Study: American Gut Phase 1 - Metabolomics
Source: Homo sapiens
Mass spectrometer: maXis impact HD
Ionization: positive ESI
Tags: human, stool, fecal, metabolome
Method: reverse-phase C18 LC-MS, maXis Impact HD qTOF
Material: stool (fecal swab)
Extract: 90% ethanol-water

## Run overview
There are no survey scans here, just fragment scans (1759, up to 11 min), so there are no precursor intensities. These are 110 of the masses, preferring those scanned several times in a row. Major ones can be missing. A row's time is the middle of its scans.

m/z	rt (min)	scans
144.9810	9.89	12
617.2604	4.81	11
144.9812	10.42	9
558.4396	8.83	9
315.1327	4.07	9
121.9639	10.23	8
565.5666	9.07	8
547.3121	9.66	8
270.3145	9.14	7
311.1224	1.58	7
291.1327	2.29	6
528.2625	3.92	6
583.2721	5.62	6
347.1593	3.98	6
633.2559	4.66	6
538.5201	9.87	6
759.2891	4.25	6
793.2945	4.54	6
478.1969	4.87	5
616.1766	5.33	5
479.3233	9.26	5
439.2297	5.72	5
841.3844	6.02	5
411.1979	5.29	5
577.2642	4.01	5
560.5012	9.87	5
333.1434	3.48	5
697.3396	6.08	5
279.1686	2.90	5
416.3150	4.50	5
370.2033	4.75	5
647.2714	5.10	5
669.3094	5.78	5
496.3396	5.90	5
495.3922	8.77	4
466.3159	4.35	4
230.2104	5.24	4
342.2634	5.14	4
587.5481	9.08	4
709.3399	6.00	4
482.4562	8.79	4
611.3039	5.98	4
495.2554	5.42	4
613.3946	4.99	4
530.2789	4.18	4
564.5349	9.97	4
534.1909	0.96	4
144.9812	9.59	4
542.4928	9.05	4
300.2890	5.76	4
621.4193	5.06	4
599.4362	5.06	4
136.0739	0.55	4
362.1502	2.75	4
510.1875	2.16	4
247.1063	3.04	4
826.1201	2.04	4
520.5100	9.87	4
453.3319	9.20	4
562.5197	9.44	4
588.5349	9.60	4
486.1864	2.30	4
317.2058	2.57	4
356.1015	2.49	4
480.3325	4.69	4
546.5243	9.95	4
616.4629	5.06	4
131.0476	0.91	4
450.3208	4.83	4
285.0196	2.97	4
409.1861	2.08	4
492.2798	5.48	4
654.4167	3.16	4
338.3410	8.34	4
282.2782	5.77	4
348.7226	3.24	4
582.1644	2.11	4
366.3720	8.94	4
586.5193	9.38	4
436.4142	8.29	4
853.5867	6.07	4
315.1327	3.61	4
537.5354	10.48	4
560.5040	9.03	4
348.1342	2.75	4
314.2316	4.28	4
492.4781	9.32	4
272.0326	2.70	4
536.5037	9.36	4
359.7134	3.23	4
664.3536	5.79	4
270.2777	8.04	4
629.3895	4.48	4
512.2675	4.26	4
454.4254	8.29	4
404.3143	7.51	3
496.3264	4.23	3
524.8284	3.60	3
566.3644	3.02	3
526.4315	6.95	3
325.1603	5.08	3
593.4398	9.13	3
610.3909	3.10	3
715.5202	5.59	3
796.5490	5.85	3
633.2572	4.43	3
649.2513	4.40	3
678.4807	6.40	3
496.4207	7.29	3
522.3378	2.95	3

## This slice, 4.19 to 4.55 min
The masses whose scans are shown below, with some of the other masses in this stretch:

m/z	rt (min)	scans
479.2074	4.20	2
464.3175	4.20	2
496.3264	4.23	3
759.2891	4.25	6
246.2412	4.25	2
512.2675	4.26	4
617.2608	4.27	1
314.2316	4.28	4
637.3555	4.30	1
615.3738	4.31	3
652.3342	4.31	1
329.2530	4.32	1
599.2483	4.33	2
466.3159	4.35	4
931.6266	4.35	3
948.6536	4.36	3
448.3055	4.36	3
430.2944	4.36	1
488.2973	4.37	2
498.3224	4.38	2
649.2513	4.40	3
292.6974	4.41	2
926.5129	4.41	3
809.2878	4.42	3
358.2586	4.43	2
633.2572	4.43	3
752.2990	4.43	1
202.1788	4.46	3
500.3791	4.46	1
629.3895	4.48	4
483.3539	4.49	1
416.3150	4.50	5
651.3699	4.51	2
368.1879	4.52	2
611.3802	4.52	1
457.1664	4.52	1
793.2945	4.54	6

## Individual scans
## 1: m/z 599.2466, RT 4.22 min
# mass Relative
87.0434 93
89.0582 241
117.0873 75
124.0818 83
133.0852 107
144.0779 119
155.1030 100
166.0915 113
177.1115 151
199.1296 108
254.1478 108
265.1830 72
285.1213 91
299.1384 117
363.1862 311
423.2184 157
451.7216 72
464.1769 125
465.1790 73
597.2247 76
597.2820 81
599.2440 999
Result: Tentative composition C30H40NaO11+. This ion alone may not settle the call.

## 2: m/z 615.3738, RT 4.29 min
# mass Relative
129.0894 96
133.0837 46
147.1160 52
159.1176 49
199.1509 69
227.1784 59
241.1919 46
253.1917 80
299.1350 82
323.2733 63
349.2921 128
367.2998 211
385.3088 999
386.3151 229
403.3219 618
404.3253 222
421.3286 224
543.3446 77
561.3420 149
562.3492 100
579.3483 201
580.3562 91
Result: C32H55O11+; most likely C32H54O11 as [M+H]+. No structure assigned. Likely class: Steroids and steroid derivatives.
Peak assignments:
- 129.0894 C7H13O2+
- 133.0837 C6H13O3+
- 147.1160 C11H15+
- 227.1784 C17H23+
- 241.1919 C18H25+
- 253.1917 C19H25+
- 323.2733 C24H35+
- 349.2921 C19H41O5+
- 385.3088 C26H41O2+
- 403.3219 C26H43O3+
- 421.3286 C26H45O4+
- 543.3446 C29H51O9+ (loss of C3H4O2)
- 561.3420 C32H49O8+ (loss of 3 H2O)
- 579.3483 C32H51O9+ (loss of 2 H2O)

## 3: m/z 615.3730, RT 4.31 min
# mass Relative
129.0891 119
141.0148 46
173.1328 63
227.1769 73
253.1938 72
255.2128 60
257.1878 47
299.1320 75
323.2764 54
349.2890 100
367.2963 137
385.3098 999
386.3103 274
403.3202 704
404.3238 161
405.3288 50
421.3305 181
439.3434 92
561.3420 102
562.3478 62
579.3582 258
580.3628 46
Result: C32H55O11+; most likely C32H54O11 as [M+H]+. No structure assigned. Likely class: Steroids and steroid derivatives.
Peak assignments:
- 129.0891 C7H13O2+
- 173.1328 C13H17+
- 227.1769 C17H23+
- 253.1938 C19H25+
- 257.1878 C18H25O+
- 299.1320 C11H23O9+
- 385.3098 C26H41O2+
- 403.3202 C26H43O3+
- 421.3305 C26H45O4+
- 439.3434 C26H47O5+
- 561.3420 C32H49O8+ (loss of 3 H2O)

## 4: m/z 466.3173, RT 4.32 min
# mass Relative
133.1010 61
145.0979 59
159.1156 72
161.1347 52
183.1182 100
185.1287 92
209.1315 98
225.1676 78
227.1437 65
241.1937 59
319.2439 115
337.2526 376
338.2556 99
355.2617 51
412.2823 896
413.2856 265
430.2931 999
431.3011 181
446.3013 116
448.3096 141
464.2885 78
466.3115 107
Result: [M+H]+ of C26H43NO6. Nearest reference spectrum glycocholic acid, CC(CCC(=O)NCC(=O)O)C1CCC2C3C(O)CC4CC(O)CCC4(C)C3CC(O)C12C; the fit is partial, so an isomer is as likely. Belongs to Steroids and steroid derivatives.
Peak assignments:
- 159.1156 C12H15+
- 209.1315 C16H17+
- 227.1437 C16H19O+
- 241.1937 C18H25+
- 319.2439 C17H35O5+
- 337.2526 C24H33O+
- 412.2823 C26H38NO3+ (loss of 3 H2O)
- 430.2931 C26H40NO4+ (loss of 2 H2O)
- 466.3115 C26H44NO6+ (precursor)

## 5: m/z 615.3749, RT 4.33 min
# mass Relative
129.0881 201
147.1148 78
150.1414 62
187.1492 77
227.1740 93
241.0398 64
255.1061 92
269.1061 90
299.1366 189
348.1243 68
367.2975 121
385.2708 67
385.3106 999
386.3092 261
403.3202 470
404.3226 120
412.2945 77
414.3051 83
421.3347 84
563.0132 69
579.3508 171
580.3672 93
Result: C32H55O11+; most likely C32H54O11 as [M+H]+. No structure assigned. This scan alone may not settle the call.
Peak assignments:
- 147.1148 C11H15+
- 255.1061 C9H19O8+
- 385.3106 C26H41O2+
- 403.3202 C26H43O3+
- 579.3508 C32H51O9+ (loss of 2 H2O)

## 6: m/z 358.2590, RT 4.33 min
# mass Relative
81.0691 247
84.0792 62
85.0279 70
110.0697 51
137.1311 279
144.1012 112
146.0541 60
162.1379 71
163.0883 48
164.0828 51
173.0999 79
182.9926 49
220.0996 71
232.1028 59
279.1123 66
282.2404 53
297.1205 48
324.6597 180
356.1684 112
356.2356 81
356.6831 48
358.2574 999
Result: Tentative composition C19H36NO5+. This scan alone may not settle the call.

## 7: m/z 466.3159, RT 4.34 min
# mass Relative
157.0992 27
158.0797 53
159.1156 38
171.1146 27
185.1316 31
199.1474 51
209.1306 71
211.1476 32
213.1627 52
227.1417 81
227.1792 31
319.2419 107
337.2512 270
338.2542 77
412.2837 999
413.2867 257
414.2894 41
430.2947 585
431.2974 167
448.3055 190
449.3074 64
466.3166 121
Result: [M+H]+ of glycocholic acid (C26H43NO6); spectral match. CC(CCC(=O)NCC(=O)O)C1CCC2C3C(O)CC4CC(O)CCC4(C)C3CC(O)C12C. (Lipids and lipid-like molecules / Steroids and steroid derivatives).
Peak assignments:
- 157.0992 C12H13+
- 158.0797 C7H12NO3+
- 159.1156 C12H15+
- 171.1146 C13H15+
- 185.1316 C14H17+
- 199.1474 C15H19+
- 209.1306 C16H17+
- 211.1476 C16H19+
- 213.1627 C16H21+
- 227.1417 C16H19O+
- 227.1792 C17H23+
- 319.2419 C24H31+
- 337.2512 C24H33O+
- 412.2837 C26H38NO3+ (loss of 3 H2O)
- 430.2947 C26H40NO4+ (loss of 2 H2O)
- 448.3055 C26H42NO5+ (loss of H2O)
- 466.3166 C26H44NO6+ (precursor)

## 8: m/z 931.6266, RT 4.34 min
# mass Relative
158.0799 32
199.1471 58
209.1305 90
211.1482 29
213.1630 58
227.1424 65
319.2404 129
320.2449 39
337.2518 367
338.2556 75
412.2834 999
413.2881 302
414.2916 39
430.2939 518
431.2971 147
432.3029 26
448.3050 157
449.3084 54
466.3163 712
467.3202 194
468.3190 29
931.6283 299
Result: Appears at about the same time as scan 7, and the two masses fit one molecule, C26H43NO6, as [M+H]+ there and [2M+H]+ here. So this ion is probably C52H87N2O12+.
Peak assignments:
- 199.1471 C15H19+
- 209.1305 C16H17+
- 213.1630 C16H21+
- 227.1424 C16H19O+
- 319.2404 C24H31+
- 337.2518 C24H33O+
- 412.2834 C26H38NO3+
- 430.2939 C26H40NO4+
- 448.3050 C26H42NO5+
- 931.6283 C52H87N2O12+ (precursor)

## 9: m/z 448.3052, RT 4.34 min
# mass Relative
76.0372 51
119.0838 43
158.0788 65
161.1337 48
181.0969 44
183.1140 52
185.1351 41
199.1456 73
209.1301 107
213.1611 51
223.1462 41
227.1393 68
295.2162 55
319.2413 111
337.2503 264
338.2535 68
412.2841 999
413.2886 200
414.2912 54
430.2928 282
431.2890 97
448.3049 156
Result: Appears at about the same time as scan 7, and together they fit one molecule, C26H43NO6, as [M+H]+ there and [M+H-H2O]+ here. That would make the ion C26H42NO5+.
Peak assignments:
- 119.0838 C9H11+
- 158.0788 C7H12NO3+
- 183.1140 C14H15+
- 199.1456 C15H19+
- 209.1301 C16H17+
- 213.1611 C16H21+
- 223.1462 C17H19+
- 319.2413 C24H31+
- 337.2503 C24H33O+
- 412.2841 C26H38NO3+ (loss of 2 H2O)
- 430.2928 C26H40NO4+ (loss of H2O)
- 448.3049 C26H42NO5+ (precursor)

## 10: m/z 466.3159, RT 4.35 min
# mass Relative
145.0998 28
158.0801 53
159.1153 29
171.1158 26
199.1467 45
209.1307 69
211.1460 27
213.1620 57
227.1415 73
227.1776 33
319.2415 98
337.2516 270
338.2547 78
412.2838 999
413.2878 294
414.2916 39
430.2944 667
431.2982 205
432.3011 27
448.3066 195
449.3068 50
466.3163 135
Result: Neutral formula C26H43NO6 ([M+H]+); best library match glycocholic acid, SMILES CC(CCC(=O)NCC(=O)O)C1CCC2C3C(O)CC4CC(O)CCC4(C)C3CC(O)C12C. No standard was run, so an isomer is possible. Class: Lipids and lipid-like molecules / Steroids and steroid derivatives.
Peak assignments:
- 158.0801 C7H12NO3+
- 159.1153 C12H15+
- 171.1158 C13H15+
- 199.1467 C15H19+
- 209.1307 C16H17+
- 211.1460 C16H19+
- 213.1620 C16H21+
- 227.1415 C16H19O+
- 227.1776 C17H23+
- 319.2415 C24H31+
- 337.2516 C24H33O+
- 412.2838 C26H38NO3+ (loss of 3 H2O)
- 430.2944 C26H40NO4+ (loss of 2 H2O)
- 448.3066 C26H42NO5+ (loss of H2O)
- 466.3163 C26H44NO6+ (precursor)

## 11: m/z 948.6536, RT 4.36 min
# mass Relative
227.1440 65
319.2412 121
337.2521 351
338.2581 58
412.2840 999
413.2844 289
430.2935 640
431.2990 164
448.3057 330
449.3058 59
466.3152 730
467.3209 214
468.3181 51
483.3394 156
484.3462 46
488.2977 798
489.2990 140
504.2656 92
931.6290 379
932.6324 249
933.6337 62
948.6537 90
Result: Elutes with scan 7, and together they fit one molecule, C26H43NO6, as [M+H]+ there and [2M+NH4]+ here. The ion is then C52H90N3O12+.
Peak assignments:
- 227.1440 C16H19O+
- 319.2412 C24H31+
- 337.2521 C24H33O+
- 412.2840 C26H38NO3+
- 430.2935 C26H40NO4+
- 483.3394 C26H47N2O6+
- 931.6290 C52H87N2O12+ (loss of NH3)
- 948.6537 C52H90N3O12+ (precursor)

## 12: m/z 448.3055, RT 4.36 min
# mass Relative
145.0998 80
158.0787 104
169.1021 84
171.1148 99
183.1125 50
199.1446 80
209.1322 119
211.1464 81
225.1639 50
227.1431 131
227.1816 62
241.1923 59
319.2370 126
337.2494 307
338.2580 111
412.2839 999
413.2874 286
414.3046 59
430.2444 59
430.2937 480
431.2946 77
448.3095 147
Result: Appears at about the same time as scan 7, and together they fit one molecule, C26H43NO6, as [M+H]+ there and [M+H-H2O]+ here. The ion is then C26H42NO5+.
Peak assignments:
- 145.0998 C11H13+
- 171.1148 C13H15+
- 209.1322 C16H17+
- 211.1464 C16H19+
- 225.1639 C17H21+
- 227.1431 C16H19O+
- 241.1923 C18H25+
- 337.2494 C24H33O+
- 412.2839 C26H38NO3+ (loss of 2 H2O)
- 430.2937 C26H40NO4+ (loss of H2O)

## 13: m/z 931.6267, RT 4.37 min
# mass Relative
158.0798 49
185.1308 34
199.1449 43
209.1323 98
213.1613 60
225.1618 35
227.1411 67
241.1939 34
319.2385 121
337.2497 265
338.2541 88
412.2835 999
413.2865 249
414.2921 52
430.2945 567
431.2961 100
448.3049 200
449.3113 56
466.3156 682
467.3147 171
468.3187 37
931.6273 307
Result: Comes out with scan 7, and the two masses fit one molecule, C26H43NO6, as [M+H]+ there and [2M+H]+ here. That would make the ion C52H87N2O12+.
Peak assignments:
- 158.0798 C7H12NO3+
- 199.1449 C10H19N2O2+
- 209.1323 C16H17+
- 213.1613 C16H21+
- 227.1411 C16H19O+
- 412.2835 C26H38NO3+
- 430.2945 C26H40NO4+
- 448.3049 C26H42NO5+
- 466.3156 C26H44NO6+
- 931.6273 C52H87N2O12+ (precursor)

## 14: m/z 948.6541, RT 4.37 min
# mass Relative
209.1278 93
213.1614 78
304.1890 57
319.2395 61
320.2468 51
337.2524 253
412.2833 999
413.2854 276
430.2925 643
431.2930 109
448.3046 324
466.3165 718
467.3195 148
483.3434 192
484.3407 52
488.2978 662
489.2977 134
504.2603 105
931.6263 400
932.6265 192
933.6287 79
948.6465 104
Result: Elutes with scan 7, and the two masses fit one molecule, C26H43NO6, as [M+H]+ there and [2M+NH4]+ here. Tentatively glycocholic acid, CC(CCC(=O)NCC(=O)O)C1CCC2C3C(O)CC4CC(O)CCC4(C)C3CC(O)C12C or a related isomer (C26H43NO6, [2M+NH4]+). This ion alone may not settle the call.
Peak assignments:
- 209.1278 C11H17N2O2+
- 213.1614 C16H21+
- 304.1890 C18H26NO3+
- 319.2395 C24H31+
- 337.2524 C24H33O+
- 412.2833 C26H38NO3+
- 448.3046 C26H42NO5+
- 931.6263 C52H87N2O12+ (loss of NH3)
- 948.6465 C52H90N3O12+ (precursor)

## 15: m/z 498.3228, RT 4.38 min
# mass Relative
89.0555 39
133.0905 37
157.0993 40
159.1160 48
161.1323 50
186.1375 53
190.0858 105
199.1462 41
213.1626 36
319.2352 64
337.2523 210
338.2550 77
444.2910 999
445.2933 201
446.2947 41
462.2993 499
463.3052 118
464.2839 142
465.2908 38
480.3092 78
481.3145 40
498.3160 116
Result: Tentative composition C27H48NO5S+. Likely class: Steroids and steroid derivatives.
Candidates for C27H47NO5S [M+H]+, with the chance of each:
- CC(CCC(=O)NCCS(C)=O)C1CCC2C3C(O)CC4CC(O)CCC4(C)C3CC(O)C12C (0.35)
- something else (0.65)
Peak assignments:
- 157.0993 C12H13+
- 159.1160 C12H15+
- 161.1323 C12H17+
- 190.0858 C11H12NO2+
- 199.1462 C15H19+
- 444.2910 C27H42NO2S+ (loss of 3 H2O)
- 462.2993 C27H44NO3S+ (loss of 2 H2O)
- 464.2839 C26H42NO4S+
- 480.3092 C27H46NO4S+ (loss of H2O)

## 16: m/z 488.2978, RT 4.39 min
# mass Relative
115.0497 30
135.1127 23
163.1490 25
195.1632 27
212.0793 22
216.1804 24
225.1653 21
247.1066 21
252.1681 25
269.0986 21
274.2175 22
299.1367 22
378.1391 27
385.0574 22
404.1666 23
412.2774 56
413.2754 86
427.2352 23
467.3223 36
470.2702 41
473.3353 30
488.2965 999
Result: Elutes with scan 7, and together they fit one molecule, C26H43NO6, as [M+H]+ there and [M+Na]+ here. So this ion is probably C26H43NNaO6+.

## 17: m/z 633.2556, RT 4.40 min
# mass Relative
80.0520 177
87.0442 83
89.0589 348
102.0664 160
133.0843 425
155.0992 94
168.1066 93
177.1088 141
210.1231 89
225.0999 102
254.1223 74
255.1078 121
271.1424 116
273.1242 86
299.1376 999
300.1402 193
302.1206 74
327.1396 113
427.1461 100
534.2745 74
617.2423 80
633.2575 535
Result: Low-mass fragments fit 89.0589 C4H9O2+, 87.0442 C4H7O2+. Commonly read as 89.0589 (polyethylene glycol unit), though other structures fit.

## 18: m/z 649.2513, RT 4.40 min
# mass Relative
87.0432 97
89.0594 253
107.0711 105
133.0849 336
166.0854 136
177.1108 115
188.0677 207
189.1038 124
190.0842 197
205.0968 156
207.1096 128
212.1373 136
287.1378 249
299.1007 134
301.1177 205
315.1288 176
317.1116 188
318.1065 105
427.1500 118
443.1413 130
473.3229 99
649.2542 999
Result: Tentative composition C36H38N2NaO8+. The call may need more than this one scan.
Peak assignments:
- 87.0432 C4H7O2+
- 107.0711 C4H11O3+
- 166.0854 C9H12NO2+
- 207.1096 C9H16N2NaO2+
- 315.1288 C15H20N2NaO4+
- 318.1065 C18H17NNaO3+
- 649.2542 C36H38N2NaO8+ (precursor)

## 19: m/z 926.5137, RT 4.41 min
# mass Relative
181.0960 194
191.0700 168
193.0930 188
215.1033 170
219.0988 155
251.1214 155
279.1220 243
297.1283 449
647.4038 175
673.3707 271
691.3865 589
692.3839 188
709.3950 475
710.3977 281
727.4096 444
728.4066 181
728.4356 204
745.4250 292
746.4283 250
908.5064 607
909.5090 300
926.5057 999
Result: Tentative composition C47H76NO17+.
Peak assignments:
- 191.0700 C11H11O3+
- 219.0988 C13H15O3+
- 279.1220 C15H19O5+
- 297.1283 C22H17O+
- 673.3707 C34H57O13+
- 691.3865 C34H59O14+
- 692.3839 C33H58NO14+
- 709.3950 C34H61O15+
- 710.3977 C33H60NO15+
- 727.4096 C34H63O16+
- 728.4066 C33H62NO16+
- 745.4250 C45H61O9+
- 926.5057 C47H76NO17+ (precursor)

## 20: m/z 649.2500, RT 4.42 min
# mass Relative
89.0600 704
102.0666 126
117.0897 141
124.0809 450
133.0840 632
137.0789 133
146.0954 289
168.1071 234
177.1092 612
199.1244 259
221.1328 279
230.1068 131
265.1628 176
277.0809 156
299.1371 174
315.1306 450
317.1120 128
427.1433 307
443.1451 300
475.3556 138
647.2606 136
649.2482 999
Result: Tentative composition C36H38N2NaO8+. The call may need more than this one scan.
Peak assignments:
- 117.0897 C6H13O2+
- 137.0789 C5H13O4+
- 146.0954 C10H12N+
- 221.1328 C17H17+
- 265.1628 C12H25O6+
- 649.2482 C36H38N2NaO8+ (precursor)

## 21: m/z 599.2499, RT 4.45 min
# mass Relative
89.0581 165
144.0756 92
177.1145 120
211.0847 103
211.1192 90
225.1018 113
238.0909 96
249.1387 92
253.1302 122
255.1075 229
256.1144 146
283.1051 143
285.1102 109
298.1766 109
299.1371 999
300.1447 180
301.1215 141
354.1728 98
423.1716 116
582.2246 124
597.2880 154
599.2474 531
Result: Ranked ion formulas (unconfirmed): C33H35N4O7+, score 0.09. Precursor loses NH3 to 582.2246. Low-mass fragments fit 89.0581 C4H9O2+. Commonly read as 89.0581 (polyethylene glycol unit), though other structures fit.

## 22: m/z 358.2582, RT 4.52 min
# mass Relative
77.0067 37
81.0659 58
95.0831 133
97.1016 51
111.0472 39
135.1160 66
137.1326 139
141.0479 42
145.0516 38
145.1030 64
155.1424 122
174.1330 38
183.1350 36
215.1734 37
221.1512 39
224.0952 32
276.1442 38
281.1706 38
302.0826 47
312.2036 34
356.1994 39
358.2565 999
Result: Tentative composition C19H36NO5+. This scan alone may not settle the call.

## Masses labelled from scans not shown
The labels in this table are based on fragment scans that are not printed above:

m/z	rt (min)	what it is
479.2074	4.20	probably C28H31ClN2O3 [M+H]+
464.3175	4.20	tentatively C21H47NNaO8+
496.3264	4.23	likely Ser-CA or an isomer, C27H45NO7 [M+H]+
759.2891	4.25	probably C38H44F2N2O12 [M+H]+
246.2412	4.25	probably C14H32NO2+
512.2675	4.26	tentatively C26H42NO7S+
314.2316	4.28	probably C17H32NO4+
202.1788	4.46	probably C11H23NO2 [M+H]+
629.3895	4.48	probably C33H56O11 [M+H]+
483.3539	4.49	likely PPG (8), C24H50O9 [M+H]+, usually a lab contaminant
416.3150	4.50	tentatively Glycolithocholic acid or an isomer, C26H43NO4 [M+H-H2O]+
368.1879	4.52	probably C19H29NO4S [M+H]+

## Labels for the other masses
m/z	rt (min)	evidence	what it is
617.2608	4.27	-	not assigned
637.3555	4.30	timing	probably [M+Na]+ of the molecule that gives 615.3738 (C32H54O11)
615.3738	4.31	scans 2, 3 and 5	probably C32H54O11 [M+H]+
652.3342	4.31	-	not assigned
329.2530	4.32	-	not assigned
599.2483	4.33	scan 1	tentatively C30H40NaO11+
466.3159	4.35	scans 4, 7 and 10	putatively glycocholic acid, C26H43NO6 [M+H]+
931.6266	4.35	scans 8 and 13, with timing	probably [2M+H]+ of the molecule that gives 466.3159 (putatively glycocholic acid)
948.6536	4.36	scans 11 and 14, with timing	probably [2M+NH4]+ of the molecule that gives 466.3159 (putatively glycocholic acid)
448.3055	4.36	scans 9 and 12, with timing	probably [M+H-H2O]+ of the molecule that gives 466.3159 (putatively glycocholic acid)
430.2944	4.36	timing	probably [M+H-2H2O]+ of the molecule that gives 466.3159 (putatively glycocholic acid)
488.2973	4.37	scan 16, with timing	probably [M+Na]+ of the molecule that gives 466.3159 (putatively glycocholic acid)
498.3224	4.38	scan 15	tentatively C27H48NO5S+
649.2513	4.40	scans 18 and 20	tentatively C36H38N2NaO8+
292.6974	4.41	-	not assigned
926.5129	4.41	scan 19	tentatively C47H76NO17+
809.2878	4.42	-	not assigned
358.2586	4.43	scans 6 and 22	tentatively C19H36NO5+
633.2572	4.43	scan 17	not assigned
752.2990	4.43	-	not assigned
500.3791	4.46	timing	probably [M+NH4]+ of the molecule that gives 483.3539 (likely PPG (8)), usually a lab contaminant
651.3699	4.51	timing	probably [M+Na]+ of the molecule that gives 629.3895 (C33H56O11)
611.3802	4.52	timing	probably [M+H-H2O]+ of the molecule that gives 629.3895 (C33H56O11)
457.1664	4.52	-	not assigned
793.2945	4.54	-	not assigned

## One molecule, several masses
- At 4.31 min, 2 masses probably come from one molecule, C32H54O11: 615.3738 [M+H]+ and 637.3555 [M+Na]+.
- At 4.35 min, 6 masses probably come from one molecule, putatively glycocholic acid (C26H43NO6): 466.3159 [M+H]+, 488.2973 [M+Na]+, 448.3055 [M+H-H2O]+, 430.2944 [M+H-2H2O]+, 931.6266 [2M+H]+ and 948.6536 [2M+NH4]+.
- At 4.48 min, 3 masses probably come from one molecule, C33H56O11: 629.3895 [M+H]+, 651.3699 [M+Na]+ and 611.3802 [M+H-H2O]+.
- At 4.49 min, 2 masses probably come from one molecule, likely PPG (8) (C24H50O9), usually a lab contaminant: 483.3539 [M+H]+ and 500.3791 [M+NH4]+.